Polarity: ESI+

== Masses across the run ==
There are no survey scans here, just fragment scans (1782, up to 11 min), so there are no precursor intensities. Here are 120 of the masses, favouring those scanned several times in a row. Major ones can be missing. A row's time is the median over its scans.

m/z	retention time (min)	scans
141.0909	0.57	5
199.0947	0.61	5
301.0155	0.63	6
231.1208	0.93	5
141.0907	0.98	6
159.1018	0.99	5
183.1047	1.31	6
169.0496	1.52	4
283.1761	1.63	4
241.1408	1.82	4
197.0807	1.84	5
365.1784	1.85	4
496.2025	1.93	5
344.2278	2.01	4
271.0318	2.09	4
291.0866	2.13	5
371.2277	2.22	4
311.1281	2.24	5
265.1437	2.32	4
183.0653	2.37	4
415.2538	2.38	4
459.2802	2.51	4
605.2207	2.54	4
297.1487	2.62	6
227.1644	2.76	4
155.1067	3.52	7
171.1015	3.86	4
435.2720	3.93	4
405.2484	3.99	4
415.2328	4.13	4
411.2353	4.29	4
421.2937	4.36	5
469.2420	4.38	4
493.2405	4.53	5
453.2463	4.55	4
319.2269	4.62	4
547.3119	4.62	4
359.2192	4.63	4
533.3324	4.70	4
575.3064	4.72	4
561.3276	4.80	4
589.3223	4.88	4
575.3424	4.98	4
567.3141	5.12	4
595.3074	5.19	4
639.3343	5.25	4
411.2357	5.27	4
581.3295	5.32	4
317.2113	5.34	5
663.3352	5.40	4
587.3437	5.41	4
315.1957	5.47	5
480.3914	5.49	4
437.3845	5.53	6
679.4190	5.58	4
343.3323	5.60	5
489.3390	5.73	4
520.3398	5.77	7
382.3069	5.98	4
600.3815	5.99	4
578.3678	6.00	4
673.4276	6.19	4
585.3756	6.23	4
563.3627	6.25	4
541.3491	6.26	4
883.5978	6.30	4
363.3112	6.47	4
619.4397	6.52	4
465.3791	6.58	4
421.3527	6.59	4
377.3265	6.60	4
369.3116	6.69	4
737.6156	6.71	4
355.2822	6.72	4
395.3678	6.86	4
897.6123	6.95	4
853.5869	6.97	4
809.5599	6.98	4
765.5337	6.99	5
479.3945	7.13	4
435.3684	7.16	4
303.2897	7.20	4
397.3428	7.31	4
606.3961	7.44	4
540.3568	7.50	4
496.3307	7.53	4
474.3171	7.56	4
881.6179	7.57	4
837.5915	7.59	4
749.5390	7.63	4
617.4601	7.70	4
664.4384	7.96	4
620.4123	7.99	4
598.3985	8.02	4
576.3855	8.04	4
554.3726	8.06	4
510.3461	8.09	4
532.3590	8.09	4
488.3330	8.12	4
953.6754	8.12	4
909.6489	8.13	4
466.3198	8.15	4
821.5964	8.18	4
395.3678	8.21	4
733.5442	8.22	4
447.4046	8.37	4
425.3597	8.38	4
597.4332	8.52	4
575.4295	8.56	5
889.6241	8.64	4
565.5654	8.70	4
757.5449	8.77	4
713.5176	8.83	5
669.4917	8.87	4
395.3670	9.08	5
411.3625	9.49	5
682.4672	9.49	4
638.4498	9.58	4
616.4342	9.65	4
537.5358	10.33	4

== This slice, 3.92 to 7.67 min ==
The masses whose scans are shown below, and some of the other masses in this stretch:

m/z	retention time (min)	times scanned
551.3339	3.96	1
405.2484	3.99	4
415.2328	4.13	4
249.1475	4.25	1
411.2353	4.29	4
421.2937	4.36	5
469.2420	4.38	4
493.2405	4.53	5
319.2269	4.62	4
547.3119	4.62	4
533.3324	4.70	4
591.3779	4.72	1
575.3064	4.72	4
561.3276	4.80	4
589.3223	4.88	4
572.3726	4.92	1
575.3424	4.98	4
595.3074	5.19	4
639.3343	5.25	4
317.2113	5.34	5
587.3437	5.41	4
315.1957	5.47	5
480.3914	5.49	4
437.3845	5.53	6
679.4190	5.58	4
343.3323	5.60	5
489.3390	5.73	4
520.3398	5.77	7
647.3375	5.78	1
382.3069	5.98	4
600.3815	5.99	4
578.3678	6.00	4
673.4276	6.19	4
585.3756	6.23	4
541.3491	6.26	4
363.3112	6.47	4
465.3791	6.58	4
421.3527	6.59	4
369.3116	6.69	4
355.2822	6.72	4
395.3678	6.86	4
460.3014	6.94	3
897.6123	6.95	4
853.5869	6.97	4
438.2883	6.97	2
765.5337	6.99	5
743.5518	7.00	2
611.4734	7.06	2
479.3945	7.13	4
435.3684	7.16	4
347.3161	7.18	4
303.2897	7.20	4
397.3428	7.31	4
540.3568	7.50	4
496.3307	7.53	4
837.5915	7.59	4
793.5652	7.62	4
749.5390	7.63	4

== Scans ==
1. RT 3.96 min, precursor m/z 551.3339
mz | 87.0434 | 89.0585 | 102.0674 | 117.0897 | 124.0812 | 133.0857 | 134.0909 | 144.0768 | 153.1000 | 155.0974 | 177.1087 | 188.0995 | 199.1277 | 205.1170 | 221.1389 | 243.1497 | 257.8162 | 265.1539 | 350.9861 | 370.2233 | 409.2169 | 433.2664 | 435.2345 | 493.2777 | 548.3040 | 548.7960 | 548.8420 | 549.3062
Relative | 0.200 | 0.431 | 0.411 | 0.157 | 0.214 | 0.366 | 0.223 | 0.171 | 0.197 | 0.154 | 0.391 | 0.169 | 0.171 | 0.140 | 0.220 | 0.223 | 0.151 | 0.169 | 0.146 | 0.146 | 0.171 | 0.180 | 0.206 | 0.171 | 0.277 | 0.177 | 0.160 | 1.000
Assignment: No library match. No confident formula. Small ions: 133.0857 C6H13O3+, 87.0434 C4H7O2+. Possible markers: 133.0857 (polyethylene glycol unit).

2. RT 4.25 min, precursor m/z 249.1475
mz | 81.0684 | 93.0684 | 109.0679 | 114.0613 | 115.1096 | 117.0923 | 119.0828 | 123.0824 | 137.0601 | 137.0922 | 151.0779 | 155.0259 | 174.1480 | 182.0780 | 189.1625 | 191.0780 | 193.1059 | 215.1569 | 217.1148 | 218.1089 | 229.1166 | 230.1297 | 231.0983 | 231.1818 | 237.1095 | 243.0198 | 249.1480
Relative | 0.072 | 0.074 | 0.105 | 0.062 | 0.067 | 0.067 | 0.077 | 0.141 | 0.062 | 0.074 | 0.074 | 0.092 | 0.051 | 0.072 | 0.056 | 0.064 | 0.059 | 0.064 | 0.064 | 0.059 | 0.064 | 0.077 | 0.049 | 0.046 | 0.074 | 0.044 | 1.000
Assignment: Ion formula probably C15H21O3+. A better scan would help confirm this.

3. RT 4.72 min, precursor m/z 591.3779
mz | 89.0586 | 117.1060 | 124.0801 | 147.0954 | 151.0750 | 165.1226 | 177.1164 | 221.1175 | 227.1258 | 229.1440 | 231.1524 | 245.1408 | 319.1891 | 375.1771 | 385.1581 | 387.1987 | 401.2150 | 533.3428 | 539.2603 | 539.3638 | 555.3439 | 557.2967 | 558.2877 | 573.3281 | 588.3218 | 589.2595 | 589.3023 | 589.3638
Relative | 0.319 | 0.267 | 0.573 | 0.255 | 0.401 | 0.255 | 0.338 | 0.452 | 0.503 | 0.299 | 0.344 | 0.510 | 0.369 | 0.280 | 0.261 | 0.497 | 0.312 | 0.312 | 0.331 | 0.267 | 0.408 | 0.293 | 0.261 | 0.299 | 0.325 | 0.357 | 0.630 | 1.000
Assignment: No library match. No confident formula. Small ions: 165.1226 C6H17N2O3+.

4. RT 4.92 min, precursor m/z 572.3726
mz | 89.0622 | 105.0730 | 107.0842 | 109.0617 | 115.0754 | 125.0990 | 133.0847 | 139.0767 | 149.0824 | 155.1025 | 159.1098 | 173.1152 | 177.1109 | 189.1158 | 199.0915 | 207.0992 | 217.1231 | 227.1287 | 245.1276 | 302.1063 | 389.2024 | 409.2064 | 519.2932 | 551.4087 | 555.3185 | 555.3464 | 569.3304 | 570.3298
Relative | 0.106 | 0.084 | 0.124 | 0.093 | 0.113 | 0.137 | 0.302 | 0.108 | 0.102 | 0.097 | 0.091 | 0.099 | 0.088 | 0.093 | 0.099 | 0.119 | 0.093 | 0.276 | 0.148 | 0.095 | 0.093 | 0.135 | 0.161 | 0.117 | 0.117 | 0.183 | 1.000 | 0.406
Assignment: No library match. No confident formula. Mass differences fit NH3 to 555.3464. Small ions: 115.0754 C6H11O2+.

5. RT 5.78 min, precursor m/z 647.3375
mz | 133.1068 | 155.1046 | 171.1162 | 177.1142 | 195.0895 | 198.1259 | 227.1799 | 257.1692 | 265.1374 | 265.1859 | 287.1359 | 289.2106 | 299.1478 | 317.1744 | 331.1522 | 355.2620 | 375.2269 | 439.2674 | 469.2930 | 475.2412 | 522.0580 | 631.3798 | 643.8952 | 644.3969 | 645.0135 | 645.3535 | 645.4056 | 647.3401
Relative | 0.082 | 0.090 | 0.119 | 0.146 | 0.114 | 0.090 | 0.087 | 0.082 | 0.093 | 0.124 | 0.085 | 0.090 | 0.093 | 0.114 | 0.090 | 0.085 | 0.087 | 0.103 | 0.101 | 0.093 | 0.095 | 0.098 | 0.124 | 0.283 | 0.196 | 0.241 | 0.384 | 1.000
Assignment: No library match. No confident formula. Small ions: 171.1162 C13H15+.

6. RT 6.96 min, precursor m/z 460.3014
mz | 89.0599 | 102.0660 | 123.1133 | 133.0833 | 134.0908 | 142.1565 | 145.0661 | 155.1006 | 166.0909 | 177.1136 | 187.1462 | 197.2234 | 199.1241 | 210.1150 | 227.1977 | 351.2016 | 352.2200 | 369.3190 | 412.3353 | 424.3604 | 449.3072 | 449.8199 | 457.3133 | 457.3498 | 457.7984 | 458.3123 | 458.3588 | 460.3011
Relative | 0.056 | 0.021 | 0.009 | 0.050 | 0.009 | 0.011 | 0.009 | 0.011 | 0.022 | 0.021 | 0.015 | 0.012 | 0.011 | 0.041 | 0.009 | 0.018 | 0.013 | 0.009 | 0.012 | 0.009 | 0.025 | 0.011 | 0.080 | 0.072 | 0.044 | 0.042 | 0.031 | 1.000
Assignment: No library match. No confident formula. Small ions: 102.0660 C3H8N3O+, 89.0599 C4H9O2+. Possible markers: 89.0599 (polyethylene glycol unit).

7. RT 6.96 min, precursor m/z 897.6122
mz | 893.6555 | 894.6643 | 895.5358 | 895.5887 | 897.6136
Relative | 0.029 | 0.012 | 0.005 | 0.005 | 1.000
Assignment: Ion formula probably C44H90NaO16+. Another ion of the same compound would help confirm this.

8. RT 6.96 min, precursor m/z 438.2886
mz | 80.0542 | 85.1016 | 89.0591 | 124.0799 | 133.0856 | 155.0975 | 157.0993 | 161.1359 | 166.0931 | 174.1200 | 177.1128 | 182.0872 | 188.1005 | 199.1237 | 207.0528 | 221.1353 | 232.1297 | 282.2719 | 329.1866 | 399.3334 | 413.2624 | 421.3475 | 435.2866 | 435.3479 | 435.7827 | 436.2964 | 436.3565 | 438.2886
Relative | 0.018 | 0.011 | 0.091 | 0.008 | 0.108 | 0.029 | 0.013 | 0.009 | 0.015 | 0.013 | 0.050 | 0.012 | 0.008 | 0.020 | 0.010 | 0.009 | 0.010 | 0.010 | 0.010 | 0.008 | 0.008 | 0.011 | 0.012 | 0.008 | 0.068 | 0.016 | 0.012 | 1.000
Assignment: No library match. No confident formula. Small ions: 133.0856 C6H13O3+, 89.0591 C4H9O2+, 85.1016 C6H13+. Possible markers: 133.0856 (polyethylene glycol unit), 89.0591 (polyethylene glycol unit).

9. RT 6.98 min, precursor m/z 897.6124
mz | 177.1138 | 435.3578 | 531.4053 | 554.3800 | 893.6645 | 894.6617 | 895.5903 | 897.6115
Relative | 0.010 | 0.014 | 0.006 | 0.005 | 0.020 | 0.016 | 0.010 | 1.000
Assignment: Ion formula probably C44H90NaO16+. Another ion of the same compound would help confirm this.

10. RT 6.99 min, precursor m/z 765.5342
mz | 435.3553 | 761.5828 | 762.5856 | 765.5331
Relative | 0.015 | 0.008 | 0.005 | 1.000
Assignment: Ion formula probably C38H78NaO13+. Another ion of the same compound would help confirm this.

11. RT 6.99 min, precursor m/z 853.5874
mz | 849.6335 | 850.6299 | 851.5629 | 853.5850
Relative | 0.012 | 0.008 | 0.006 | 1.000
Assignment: Ion formula probably C42H86NaO15+. Another ion of the same compound would help confirm this.

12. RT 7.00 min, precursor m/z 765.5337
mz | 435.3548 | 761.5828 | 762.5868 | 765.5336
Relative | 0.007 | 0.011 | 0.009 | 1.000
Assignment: Ion formula probably C38H78NaO13+. Another ion of the same compound would help confirm this.

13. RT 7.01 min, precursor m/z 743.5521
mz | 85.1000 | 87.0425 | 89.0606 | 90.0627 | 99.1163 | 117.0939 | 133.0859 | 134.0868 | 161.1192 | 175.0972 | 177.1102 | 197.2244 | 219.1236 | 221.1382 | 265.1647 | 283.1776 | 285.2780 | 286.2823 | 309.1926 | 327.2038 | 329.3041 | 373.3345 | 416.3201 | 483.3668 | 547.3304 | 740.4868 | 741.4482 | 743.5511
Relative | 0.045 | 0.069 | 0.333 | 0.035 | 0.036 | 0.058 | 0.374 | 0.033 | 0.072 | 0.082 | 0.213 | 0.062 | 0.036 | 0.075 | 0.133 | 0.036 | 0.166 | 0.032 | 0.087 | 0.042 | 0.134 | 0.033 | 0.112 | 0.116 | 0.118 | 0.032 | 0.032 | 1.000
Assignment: Ion formula probably C38H79O13+. A better scan would help confirm this. (p = 0.80).
Fragment ions: 89.0606 = C4H9O2+; 99.1163 = C7H15+; 133.0859 = C6H13O3+; 175.0972 = C8H15O4+; 221.1382 = C10H21O5+; 265.1647 = C12H25O6+; 285.2780 = C18H37O2+; 329.3041 = C20H41O3+; 547.3304 = C24H51O13+ (C14H28 lost); 743.5511 = precursor
Possible structures for C38H78O13 [M+H]+ (probability): 0.14 CCCCCCCCCCCCCCOCCOCCOCCOCCOCCOCCOCCOCCOCCOCCOCCOCCO; 0.86 not listed

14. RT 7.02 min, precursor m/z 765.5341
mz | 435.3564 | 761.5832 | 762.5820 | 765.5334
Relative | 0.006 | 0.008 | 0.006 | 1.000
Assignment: Ion formula probably C38H78NaO13+. Another ion of the same compound would help confirm this.

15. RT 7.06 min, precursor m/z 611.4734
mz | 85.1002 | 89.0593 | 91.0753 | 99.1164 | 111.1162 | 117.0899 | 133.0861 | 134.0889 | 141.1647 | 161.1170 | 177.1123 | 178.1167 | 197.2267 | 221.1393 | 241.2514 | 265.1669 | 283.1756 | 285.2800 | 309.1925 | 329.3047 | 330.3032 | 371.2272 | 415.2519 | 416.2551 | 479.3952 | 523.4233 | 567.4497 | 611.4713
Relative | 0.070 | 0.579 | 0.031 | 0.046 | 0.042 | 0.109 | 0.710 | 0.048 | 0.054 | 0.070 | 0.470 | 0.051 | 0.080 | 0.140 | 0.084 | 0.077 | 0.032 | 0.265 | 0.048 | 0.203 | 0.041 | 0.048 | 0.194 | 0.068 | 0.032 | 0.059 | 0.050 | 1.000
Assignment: Likely CCCCCCCCCCCCCCOCCOCCOCCOCCOCCOCCOCCOCCOCCO or a close isomer (C32H66O10, [M+H]+). (p = 0.72). Likely class: Organooxygen compounds.
Fragment ions: 85.1002 = C6H13+; 89.0593 = C4H9O2+; 91.0753 = C4H11O2+; 99.1164 = C7H15+; 111.1162 = C8H15+; 133.0861 = C6H13O3+; 161.1170 = C8H17O3+; 177.1123 = C8H17O4+; 197.2267 = C14H29+; 241.2514 = C16H33O+; 283.1756 = C12H27O7+; 329.3047 = C20H41O3+; 371.2272 = C16H35O9+; 415.2519 = C18H39O10+ (C14H28 lost); 479.3952 = C26H55O7+ (C6H12O3 lost); 611.4713 = precursor

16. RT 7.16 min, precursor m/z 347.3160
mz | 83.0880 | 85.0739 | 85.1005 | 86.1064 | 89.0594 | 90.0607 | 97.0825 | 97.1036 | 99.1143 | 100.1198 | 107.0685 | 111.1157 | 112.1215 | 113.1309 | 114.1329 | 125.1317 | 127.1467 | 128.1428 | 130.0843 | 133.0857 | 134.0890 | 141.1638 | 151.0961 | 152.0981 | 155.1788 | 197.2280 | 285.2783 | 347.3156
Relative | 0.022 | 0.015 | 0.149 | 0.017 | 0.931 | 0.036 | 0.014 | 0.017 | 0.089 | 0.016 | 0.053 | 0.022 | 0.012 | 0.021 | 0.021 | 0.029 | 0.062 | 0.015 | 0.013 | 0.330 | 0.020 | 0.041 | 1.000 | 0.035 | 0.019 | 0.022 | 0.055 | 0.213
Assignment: Likely 2-[2-(2-tetradecoxyethoxy)ethoxy]ethanol, CCCCCCCCCCCCCCOCCOCCOCCO or a close isomer (C20H42O4, [M+H]+). (p = 0.72). Likely class: Organooxygen compounds.
Fragment ions: 85.1005 = C6H13+; 141.1638 = C10H21+; 151.0961 = C6H15O4+ (C14H28 lost); 285.2783 = C18H37O2+ (C2H6O2 lost); 347.3156 = precursor

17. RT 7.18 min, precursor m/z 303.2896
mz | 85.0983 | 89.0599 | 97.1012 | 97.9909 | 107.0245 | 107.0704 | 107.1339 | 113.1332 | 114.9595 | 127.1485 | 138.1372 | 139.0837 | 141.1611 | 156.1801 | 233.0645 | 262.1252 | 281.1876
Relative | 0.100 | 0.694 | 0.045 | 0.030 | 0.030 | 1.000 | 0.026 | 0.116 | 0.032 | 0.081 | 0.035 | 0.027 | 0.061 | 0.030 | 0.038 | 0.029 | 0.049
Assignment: Ion formula probably C18H39O3+. A better scan would help confirm this. (p = 0.77).
Fragment ions: 97.1012 = C7H13+; 107.0704 = C4H11O3+ (C14H28 lost); 113.1332 = C8H17+ (C10H22O3 lost); 127.1485 = C9H19+ (C9H20O3 lost)
Possible structures for C18H38O3 [M+H]+ (probability): 0.10 2-(2-tetradecoxyethoxy)ethanol, CCCCCCCCCCCCCCOCCOCCO; 0.06 2-methoxy-3-tetradecoxypropan-1-ol, CCCCCCCCCCCCCCOCC(CO)OC; 0.05 2-(2-tetradecan-4-yloxyethoxy)ethanol, CCCCCCCCCCC(CCC)OCCOCCO; 0.03 2-(2-tetradecan-7-yloxyethoxy)ethanol, CCCCCCCC(CCCCCC)OCCOCCO; 0.03 2-[2-(8-ethyldodecan-6-yloxy)ethoxy]ethanol, CCCCCC(CC(CC)CCCC)OCCOCCO; 0.73 not listed

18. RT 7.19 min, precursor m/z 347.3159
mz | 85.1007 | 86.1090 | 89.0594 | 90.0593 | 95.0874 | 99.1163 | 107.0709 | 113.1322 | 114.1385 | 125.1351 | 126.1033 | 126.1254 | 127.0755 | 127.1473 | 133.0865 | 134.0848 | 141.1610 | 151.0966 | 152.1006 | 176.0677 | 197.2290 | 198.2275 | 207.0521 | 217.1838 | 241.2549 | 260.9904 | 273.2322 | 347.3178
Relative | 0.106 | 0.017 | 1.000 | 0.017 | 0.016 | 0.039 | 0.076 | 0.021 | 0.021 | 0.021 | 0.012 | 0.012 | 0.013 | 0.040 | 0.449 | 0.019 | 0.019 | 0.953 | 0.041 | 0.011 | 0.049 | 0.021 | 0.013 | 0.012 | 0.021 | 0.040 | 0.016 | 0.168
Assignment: Likely 2-[2-(2-tetradecoxyethoxy)ethoxy]ethanol, CCCCCCCCCCCCCCOCCOCCOCCO or a close isomer (C20H42O4, [M+H]+). (p = 0.73). Likely class: Organooxygen compounds.
Fragment ions: 85.1007 = C6H13+; 107.0709 = C4H11O3+; 151.0966 = C6H15O4+ (C14H28 lost); 347.3178 = precursor

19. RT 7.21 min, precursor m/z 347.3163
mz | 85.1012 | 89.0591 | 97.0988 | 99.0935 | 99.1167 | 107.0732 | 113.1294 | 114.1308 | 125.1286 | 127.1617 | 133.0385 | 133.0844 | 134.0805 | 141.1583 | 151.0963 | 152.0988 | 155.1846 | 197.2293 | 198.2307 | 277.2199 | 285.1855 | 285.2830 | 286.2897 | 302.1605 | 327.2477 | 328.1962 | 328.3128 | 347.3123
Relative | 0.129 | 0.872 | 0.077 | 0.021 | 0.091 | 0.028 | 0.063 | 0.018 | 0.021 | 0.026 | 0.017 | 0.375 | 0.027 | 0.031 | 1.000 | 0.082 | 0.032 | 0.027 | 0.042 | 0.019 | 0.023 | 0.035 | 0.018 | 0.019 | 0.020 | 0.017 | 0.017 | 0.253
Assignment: C20H43O4+; most likely C20H42O4 as [M+H]+. No structure assigned. A better scan would help confirm this. (p = 0.85).
Fragment ions: 85.1012 = C6H13+; 99.1167 = C7H15+; 151.0963 = C6H15O4+ (C14H28 lost); 347.3123 = precursor
Possible structures for C20H42O4 [M+H]+ (probability): 0.34 2-[2-(2-tetradecoxyethoxy)ethoxy]ethanol, CCCCCCCCCCCCCCOCCOCCOCCO; 0.03 2-[2-(2-tetradecan-5-yloxyethoxy)ethoxy]ethanol, CCCCCCCCCC(CCCC)OCCOCCOCCO; 0.63 not listed

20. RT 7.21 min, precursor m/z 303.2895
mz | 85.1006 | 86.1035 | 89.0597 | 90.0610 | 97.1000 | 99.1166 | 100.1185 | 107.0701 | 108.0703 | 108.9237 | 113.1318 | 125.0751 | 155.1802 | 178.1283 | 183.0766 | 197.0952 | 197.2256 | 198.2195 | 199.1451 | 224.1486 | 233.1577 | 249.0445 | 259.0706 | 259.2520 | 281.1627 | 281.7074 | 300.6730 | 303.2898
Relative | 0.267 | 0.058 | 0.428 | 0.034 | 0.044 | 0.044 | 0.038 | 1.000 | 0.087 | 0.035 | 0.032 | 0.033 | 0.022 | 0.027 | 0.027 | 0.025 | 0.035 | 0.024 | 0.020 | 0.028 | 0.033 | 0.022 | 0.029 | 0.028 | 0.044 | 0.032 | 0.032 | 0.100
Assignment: Tentatively 2-(2-tetradecoxyethoxy)ethanol, CCCCCCCCCCCCCCOCCOCCO or a related isomer (C18H38O3, [M+H]+). (p = 0.51).
Fragment ions: 85.1006 = C6H13+; 99.1166 = C7H15+; 107.0701 = C4H11O3+ (C14H28 lost); 303.2898 = precursor

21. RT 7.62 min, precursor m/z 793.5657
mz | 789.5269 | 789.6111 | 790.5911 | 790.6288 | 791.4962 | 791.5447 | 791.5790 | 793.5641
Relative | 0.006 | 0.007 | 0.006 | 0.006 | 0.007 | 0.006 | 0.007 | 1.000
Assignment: Ion formula probably C40H82NaO13+. Another ion of the same compound would help confirm this.

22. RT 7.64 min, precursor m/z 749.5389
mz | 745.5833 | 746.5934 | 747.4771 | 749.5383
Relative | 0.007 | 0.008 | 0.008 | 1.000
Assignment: Ion formula probably C38H78NaO12+. Another ion of the same compound would help confirm this.

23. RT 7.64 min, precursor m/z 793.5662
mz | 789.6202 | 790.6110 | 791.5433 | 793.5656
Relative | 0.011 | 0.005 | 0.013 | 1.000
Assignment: Ion formula probably C40H82NaO13+. Another ion of the same compound would help confirm this.

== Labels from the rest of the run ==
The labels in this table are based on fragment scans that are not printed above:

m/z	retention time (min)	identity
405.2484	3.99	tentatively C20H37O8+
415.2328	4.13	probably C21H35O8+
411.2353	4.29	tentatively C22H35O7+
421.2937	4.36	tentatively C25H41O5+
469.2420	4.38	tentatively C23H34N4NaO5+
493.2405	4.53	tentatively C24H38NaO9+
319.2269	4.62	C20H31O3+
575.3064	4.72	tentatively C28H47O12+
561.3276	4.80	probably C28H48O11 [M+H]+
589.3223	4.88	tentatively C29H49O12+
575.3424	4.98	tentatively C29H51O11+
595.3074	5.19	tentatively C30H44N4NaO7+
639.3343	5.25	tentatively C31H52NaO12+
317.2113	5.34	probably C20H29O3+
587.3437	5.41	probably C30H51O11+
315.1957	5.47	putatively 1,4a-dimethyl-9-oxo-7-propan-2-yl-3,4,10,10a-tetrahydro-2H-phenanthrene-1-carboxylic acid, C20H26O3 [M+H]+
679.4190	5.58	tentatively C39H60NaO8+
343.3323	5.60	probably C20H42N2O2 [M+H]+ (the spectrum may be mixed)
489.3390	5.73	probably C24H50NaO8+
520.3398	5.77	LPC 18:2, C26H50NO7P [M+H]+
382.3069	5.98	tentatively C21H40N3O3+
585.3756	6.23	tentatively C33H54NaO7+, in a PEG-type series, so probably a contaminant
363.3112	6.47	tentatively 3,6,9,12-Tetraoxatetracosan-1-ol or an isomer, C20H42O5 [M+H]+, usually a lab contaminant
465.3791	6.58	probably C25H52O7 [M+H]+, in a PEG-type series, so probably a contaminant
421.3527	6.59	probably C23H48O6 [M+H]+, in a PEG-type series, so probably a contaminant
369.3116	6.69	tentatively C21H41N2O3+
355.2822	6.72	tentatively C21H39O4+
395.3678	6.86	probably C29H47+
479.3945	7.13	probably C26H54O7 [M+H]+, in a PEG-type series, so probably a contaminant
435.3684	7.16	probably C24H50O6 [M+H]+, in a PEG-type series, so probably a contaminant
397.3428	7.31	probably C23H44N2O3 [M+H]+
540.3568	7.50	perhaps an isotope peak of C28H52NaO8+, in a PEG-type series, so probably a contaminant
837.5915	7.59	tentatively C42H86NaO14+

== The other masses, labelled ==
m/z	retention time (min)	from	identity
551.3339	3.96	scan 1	not assigned
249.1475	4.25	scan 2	tentatively C15H21O3+
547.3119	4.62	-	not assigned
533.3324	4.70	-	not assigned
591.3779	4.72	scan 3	not assigned
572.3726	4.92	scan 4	not assigned
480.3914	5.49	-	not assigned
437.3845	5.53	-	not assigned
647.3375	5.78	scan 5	not assigned
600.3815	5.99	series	likely an ethoxylated polymer, in a series with steps of C2H4O
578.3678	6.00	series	likely an ethoxylated polymer, in a series with steps of C2H4O
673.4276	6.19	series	likely an ethoxylated polymer, in a series with steps of C2H4O
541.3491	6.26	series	likely an ethoxylated polymer, in a series with steps of C2H4O
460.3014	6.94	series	likely an ethoxylated polymer, in a series with steps of C2H4O
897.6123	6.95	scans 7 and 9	tentatively C44H90NaO16+
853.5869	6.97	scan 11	tentatively C42H86NaO15+
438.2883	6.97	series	likely an ethoxylated polymer, in a series with steps of C2H4O
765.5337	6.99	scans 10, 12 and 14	tentatively C38H78NaO13+
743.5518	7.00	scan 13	tentatively C38H79O13+, in a PEG-type series, so probably a contaminant
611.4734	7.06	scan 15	likely CCCCCCCCCCCCCCOCCOCCOCCOCCOCCOCCOCCOCCOCCO or an isomer, C32H66O10 [M+H]+, usually a lab contaminant
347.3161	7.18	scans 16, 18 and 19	likely 2-[2-(2-tetradecoxyethoxy)ethoxy]ethanol or an isomer, C20H42O4 [M+H]+, usually a lab contaminant
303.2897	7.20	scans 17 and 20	tentatively 2-(2-tetradecoxyethoxy)ethanol or an isomer, C18H38O3 [M+H]+, usually a lab contaminant
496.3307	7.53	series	likely an ethoxylated polymer, in a series with steps of C2H4O
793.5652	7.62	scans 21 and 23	tentatively C40H82NaO13+
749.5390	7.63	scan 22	tentatively C38H78NaO12+